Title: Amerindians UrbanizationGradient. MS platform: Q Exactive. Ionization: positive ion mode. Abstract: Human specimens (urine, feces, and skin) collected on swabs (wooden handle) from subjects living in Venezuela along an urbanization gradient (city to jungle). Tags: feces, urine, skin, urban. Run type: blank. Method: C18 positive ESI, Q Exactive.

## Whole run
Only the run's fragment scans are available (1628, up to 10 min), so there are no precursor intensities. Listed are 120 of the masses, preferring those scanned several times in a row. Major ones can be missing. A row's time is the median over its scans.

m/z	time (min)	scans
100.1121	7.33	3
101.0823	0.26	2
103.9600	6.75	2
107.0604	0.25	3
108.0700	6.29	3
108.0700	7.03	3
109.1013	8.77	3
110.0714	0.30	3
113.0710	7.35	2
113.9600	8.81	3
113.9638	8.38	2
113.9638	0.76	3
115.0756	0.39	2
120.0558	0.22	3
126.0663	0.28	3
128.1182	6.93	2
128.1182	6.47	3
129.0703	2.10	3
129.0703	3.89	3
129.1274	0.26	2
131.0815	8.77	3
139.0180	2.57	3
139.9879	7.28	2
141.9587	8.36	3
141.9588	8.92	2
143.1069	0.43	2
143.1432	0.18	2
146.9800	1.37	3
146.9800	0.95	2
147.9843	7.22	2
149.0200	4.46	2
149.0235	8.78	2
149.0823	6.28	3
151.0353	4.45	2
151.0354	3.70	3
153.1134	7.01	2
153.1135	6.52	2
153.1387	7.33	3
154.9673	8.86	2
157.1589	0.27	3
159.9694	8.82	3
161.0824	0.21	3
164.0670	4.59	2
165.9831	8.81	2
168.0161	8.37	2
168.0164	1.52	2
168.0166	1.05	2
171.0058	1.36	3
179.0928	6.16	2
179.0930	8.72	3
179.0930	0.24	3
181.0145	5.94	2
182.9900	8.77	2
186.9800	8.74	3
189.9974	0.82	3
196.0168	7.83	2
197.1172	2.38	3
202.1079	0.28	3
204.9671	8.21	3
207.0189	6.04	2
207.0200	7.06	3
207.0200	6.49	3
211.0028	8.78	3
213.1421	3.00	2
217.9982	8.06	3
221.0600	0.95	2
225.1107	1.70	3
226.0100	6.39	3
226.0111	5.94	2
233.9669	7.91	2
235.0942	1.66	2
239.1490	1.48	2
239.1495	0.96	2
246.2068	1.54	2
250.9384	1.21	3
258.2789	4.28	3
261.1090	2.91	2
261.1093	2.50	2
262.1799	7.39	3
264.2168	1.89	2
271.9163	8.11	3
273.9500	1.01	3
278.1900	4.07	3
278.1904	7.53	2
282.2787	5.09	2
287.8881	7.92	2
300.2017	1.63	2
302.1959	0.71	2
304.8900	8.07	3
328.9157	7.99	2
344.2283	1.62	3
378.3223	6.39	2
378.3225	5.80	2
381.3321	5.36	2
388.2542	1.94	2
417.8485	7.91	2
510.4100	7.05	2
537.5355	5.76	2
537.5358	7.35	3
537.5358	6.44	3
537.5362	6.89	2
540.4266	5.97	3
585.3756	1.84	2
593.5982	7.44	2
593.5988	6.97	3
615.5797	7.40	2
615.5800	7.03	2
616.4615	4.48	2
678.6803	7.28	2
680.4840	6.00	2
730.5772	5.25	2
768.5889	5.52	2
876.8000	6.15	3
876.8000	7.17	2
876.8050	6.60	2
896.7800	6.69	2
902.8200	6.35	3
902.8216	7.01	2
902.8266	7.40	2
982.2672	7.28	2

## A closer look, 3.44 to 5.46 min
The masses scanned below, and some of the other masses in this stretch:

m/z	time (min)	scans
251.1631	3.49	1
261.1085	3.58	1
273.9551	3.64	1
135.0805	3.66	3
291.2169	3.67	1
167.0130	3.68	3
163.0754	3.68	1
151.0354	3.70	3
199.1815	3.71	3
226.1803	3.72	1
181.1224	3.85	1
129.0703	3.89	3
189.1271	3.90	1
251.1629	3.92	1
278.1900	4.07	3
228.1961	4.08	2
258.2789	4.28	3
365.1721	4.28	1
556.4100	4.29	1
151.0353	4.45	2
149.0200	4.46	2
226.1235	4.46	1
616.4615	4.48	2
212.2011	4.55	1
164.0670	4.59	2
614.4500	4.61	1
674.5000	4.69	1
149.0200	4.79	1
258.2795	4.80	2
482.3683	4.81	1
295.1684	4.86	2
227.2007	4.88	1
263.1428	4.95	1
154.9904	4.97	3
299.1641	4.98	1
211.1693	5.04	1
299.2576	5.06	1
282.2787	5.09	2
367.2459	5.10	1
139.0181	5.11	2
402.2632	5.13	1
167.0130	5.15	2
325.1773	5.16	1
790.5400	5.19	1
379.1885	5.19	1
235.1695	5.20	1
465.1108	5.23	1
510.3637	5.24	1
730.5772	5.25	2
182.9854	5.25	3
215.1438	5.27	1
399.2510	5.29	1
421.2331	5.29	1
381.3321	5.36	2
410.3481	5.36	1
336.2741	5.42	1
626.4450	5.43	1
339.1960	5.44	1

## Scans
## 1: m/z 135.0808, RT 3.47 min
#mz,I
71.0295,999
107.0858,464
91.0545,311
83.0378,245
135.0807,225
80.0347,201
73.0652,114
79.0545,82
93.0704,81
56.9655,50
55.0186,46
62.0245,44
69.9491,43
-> Ion formula C9H11O+; adduct and structure open.

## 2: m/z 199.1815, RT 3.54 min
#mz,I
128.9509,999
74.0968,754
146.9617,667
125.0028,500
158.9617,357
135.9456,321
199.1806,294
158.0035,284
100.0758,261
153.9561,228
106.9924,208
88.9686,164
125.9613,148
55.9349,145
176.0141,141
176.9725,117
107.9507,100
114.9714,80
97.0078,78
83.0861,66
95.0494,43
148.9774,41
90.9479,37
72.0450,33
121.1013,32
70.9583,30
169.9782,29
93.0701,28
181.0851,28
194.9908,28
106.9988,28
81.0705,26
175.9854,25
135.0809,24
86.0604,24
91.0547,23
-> Ion formula probably C11H23N2O+. This ion alone may not settle the call. Much of the strong signal is not assigned to this ion.

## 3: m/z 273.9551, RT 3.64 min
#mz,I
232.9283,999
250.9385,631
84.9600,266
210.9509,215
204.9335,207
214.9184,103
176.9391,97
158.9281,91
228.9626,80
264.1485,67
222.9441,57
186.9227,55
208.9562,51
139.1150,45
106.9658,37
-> Reads as inorganic or metal-containing ion.

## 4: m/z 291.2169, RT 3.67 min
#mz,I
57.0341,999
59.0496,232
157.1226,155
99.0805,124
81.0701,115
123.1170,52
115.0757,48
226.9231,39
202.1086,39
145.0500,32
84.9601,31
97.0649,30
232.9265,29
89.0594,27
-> [M+H]+ of C15H30O5; a weak lead is C=CCOCC(C)OCC(C)OCC(C)OCC(C)O or something close to it.
Chance of each structure for C15H30O5 [M+H]+:
  C=CCOCC(C)OCC(C)OCC(C)OCC(C)O (0.40)
  2-[2-[2-(2-prop-2-enoxypropoxy)propoxy]propoxy]propan-1-ol, C=CCOC(C)COC(C)COC(C)COC(C)CO (0.18)
  none of these (0.42)

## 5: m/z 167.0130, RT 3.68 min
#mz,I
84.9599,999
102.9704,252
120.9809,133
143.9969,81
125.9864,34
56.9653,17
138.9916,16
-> Reads as inorganic or metal-containing ion.

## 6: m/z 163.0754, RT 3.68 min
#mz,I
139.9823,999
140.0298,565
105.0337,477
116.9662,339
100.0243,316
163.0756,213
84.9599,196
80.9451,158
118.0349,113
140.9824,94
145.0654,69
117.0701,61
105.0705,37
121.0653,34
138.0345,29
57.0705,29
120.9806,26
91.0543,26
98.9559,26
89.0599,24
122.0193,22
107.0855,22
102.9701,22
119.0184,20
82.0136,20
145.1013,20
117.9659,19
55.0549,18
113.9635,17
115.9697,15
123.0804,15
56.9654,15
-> Ion formula probably C10H11O2+. Much of the strong signal is not assigned to this ion.

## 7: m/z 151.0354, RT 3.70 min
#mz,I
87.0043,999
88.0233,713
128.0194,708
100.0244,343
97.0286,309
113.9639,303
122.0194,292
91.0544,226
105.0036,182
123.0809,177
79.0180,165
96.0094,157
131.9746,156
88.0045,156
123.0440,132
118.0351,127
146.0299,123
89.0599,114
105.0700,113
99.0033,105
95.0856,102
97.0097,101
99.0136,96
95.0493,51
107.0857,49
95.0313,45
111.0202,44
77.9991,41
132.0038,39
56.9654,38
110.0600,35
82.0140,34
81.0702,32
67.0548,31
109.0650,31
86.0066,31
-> Fragments with one fitting formula: 97.0286 C5H5O2+, 95.0493 C6H7O+.

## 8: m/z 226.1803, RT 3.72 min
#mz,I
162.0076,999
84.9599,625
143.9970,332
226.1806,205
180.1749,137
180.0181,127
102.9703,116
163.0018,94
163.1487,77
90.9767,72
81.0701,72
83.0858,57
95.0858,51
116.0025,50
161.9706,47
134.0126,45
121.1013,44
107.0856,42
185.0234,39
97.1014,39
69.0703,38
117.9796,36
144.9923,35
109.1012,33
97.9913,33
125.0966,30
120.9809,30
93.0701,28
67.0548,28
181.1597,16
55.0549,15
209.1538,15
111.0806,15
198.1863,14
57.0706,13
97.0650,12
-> Ion formula probably C13H24NO2+. Much of the strong signal is not assigned to this ion.

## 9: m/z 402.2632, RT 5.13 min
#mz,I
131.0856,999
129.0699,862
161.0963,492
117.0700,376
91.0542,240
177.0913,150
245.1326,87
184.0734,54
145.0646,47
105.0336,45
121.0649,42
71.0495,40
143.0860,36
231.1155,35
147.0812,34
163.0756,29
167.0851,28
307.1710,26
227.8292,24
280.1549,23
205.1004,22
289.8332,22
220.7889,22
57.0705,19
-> Ion formula C24H36NO4+; adduct and structure open. A better scan would help confirm this.

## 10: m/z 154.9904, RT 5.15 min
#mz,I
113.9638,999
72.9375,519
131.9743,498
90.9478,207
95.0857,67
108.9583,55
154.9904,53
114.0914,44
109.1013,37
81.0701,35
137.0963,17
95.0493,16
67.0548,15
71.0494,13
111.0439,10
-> Reads as inorganic or metal-containing ion.

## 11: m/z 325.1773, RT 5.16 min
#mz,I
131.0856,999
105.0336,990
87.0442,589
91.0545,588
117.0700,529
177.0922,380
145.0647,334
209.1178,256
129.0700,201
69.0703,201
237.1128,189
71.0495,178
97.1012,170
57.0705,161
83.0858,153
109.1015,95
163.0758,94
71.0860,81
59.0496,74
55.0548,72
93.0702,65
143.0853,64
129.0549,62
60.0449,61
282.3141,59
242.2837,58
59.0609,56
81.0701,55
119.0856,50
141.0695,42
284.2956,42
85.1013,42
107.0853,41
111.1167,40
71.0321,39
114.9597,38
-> Ranked ion formulas (unconfirmed): C14H30O6P+, score 0.34; C16H25N2O5+, score 0.12. Fragments with one fitting formula: 131.0856 C10H11+, 129.0700 C10H9+, 117.0700 C9H9+, 91.0545 C7H7+, 87.0442 C4H7O2+. Commonly read as 91.0545 (benzyl or tropylium), though other structures fit.

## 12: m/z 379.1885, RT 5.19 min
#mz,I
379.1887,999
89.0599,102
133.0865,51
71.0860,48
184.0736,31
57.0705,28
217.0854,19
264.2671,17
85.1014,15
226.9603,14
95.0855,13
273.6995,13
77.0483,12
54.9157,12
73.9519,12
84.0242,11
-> Fragments with one fitting formula: 133.0865 C6H13O3+, 89.0599 C4H9O2+, 85.1014 C6H13+, 71.0860 C5H11+, 57.0705 C4H9+. Commonly read as 133.0865 (polyethylene glycol unit), 89.0599 (polyethylene glycol unit), though other structures fit.

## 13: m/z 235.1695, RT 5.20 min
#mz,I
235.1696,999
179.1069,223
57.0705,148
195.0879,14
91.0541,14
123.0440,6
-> [M+H]+ of C15H22O2; a weak lead is 3,5-Ditert-butyl-4-hydroxybenzaldehyde, CC(C)(C)c1cc(C=O)cc(C(C)(C)C)c1O or something close to it.
Chance of each structure for C15H22O2 [M+H]+:
  3,5-Ditert-butyl-4-hydroxybenzaldehyde, CC(C)(C)c1cc(C=O)cc(C(C)(C)C)c1O (0.44)
  3,5-Di-tert-butylsalicylaldehyde, CC(C)(C)c1cc(C=O)c(O)c(C(C)(C)C)c1 (0.06)
  none of these (0.50)

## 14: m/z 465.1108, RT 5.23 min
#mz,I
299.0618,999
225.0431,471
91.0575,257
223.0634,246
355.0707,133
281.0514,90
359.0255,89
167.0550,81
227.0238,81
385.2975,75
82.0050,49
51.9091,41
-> Reads as siloxane background ion.

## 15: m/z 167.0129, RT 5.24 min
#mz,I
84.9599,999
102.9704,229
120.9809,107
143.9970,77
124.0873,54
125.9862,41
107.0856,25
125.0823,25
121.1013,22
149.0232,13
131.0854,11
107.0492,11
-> Reads as inorganic or metal-containing ion.

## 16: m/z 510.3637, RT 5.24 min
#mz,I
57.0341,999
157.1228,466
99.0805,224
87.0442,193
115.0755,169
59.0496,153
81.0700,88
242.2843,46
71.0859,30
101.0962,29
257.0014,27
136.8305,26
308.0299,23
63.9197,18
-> Ion formula probably C25H52NO9+.

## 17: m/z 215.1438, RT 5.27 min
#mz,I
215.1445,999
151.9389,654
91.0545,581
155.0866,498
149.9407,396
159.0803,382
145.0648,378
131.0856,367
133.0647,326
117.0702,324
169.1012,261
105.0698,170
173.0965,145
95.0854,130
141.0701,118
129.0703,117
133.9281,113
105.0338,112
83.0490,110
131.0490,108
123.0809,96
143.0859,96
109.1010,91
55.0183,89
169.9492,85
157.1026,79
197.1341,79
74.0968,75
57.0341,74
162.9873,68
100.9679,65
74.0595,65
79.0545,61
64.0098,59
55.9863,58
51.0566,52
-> Ion formula C15H19O+; adduct and structure open.

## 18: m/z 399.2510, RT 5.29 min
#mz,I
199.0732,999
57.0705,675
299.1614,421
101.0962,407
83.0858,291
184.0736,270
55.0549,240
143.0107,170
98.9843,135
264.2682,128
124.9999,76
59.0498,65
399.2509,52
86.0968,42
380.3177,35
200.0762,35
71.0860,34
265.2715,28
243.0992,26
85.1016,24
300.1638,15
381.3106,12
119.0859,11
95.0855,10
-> Best structure, with high confidence: Tri(butoxyethyl)phosphate, CCCCOCCOP(=O)(OCCOCCCC)OCCOCCCC (C18H39O7P, [M+H]+).
Chance of each structure for C18H39O7P [M+H]+:
  Tri(butoxyethyl)phosphate, CCCCOCCOP(=O)(OCCOCCCC)OCCOCCCC (0.96)
  none of these (0.04)

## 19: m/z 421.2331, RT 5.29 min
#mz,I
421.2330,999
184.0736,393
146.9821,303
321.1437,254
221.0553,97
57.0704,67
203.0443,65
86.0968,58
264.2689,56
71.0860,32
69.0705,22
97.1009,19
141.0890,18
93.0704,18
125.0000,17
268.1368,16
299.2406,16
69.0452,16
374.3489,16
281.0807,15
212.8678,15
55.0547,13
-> Comes out with scan 18, and together they fit one molecule, C18H39O7P, as [M+H]+ there and [M+Na]+ here. Without that clue: Fragments with one fitting formula: 86.0968 C5H12N+, 71.0860 C5H11+, 69.0705 C5H9+, 57.0704 C4H9+.

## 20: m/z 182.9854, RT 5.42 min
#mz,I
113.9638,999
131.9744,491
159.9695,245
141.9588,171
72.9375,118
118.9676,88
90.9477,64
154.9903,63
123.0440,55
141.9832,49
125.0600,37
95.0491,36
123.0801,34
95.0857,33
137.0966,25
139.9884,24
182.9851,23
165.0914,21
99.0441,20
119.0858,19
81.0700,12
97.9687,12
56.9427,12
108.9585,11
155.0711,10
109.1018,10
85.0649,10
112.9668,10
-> Reads as inorganic or metal-containing ion.

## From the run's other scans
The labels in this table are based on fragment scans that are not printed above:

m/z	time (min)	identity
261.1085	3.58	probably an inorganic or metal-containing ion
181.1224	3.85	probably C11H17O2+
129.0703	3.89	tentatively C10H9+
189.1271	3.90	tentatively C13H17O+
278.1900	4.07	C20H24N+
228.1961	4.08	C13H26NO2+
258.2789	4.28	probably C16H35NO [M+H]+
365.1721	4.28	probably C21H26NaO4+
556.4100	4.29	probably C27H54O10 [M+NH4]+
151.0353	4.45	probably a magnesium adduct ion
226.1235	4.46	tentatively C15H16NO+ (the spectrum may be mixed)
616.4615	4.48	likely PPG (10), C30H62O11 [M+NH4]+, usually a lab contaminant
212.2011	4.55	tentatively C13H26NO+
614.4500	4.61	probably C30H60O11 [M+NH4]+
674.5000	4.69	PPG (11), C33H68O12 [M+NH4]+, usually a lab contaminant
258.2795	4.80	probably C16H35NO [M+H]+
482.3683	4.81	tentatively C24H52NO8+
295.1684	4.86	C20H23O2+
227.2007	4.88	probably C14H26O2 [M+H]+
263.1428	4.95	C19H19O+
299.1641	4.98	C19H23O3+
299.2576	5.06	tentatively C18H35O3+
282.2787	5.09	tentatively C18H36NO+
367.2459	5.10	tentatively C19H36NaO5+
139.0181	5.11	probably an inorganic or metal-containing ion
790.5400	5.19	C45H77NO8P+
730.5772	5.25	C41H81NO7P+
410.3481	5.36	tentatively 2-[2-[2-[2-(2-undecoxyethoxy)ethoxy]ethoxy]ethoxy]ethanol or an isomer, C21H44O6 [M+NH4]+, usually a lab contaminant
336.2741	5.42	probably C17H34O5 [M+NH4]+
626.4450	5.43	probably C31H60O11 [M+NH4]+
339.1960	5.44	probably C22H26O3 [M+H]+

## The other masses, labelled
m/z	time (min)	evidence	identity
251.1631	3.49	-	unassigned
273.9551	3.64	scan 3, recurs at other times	probably an inorganic or metal-containing ion (perhaps background, or a peak's tail)
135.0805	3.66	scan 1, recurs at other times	probably C9H11O+ (perhaps background, or a peak's tail)
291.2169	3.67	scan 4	tentatively C=CCOCC(C)OCC(C)OCC(C)OCC(C)O or an isomer, C15H30O5 [M+H]+, usually a lab contaminant
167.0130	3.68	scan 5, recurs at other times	probably an inorganic or metal-containing ion (perhaps background, or a peak's tail)
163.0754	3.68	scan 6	tentatively C10H11O2+ (the spectrum may be mixed)
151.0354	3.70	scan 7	unassigned
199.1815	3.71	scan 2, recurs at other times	tentatively C11H23N2O+ (the spectrum may be mixed) (perhaps background, or a peak's tail)
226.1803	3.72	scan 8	tentatively C13H24NO2+ (the spectrum may be mixed)
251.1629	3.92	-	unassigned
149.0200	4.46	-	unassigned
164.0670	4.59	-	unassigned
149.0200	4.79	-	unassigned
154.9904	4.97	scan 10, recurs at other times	probably an inorganic or metal-containing ion (perhaps background, or a peak's tail)
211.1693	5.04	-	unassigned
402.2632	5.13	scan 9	probably C24H36NO4+
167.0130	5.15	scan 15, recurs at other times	probably an inorganic or metal-containing ion (perhaps background, or a peak's tail)
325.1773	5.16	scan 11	unassigned
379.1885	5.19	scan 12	unassigned
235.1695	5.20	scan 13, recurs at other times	tentatively 3,5-Ditert-butyl-4-hydroxybenzaldehyde or an isomer, C15H22O2 [M+H]+, usually a lab contaminant (perhaps background, or a peak's tail)
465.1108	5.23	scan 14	probably a siloxane background ion
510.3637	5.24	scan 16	tentatively C25H52NO9+
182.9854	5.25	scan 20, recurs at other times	probably an inorganic or metal-containing ion (perhaps background, or a peak's tail)
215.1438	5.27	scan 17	C15H19O+
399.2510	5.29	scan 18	Tri(butoxyethyl)phosphate, C18H39O7P [M+H]+, usually a lab contaminant
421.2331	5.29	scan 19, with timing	probably [M+Na]+ of the molecule that gives 399.2510 (Tri(butoxyethyl)phosphate), usually a lab contaminant
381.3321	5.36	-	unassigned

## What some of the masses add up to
- At 5.29 min, 2 masses probably come from one molecule, Tri(butoxyethyl)phosphate (C18H39O7P), usually a lab contaminant: 399.2510 [M+H]+ and 421.2331 [M+Na]+.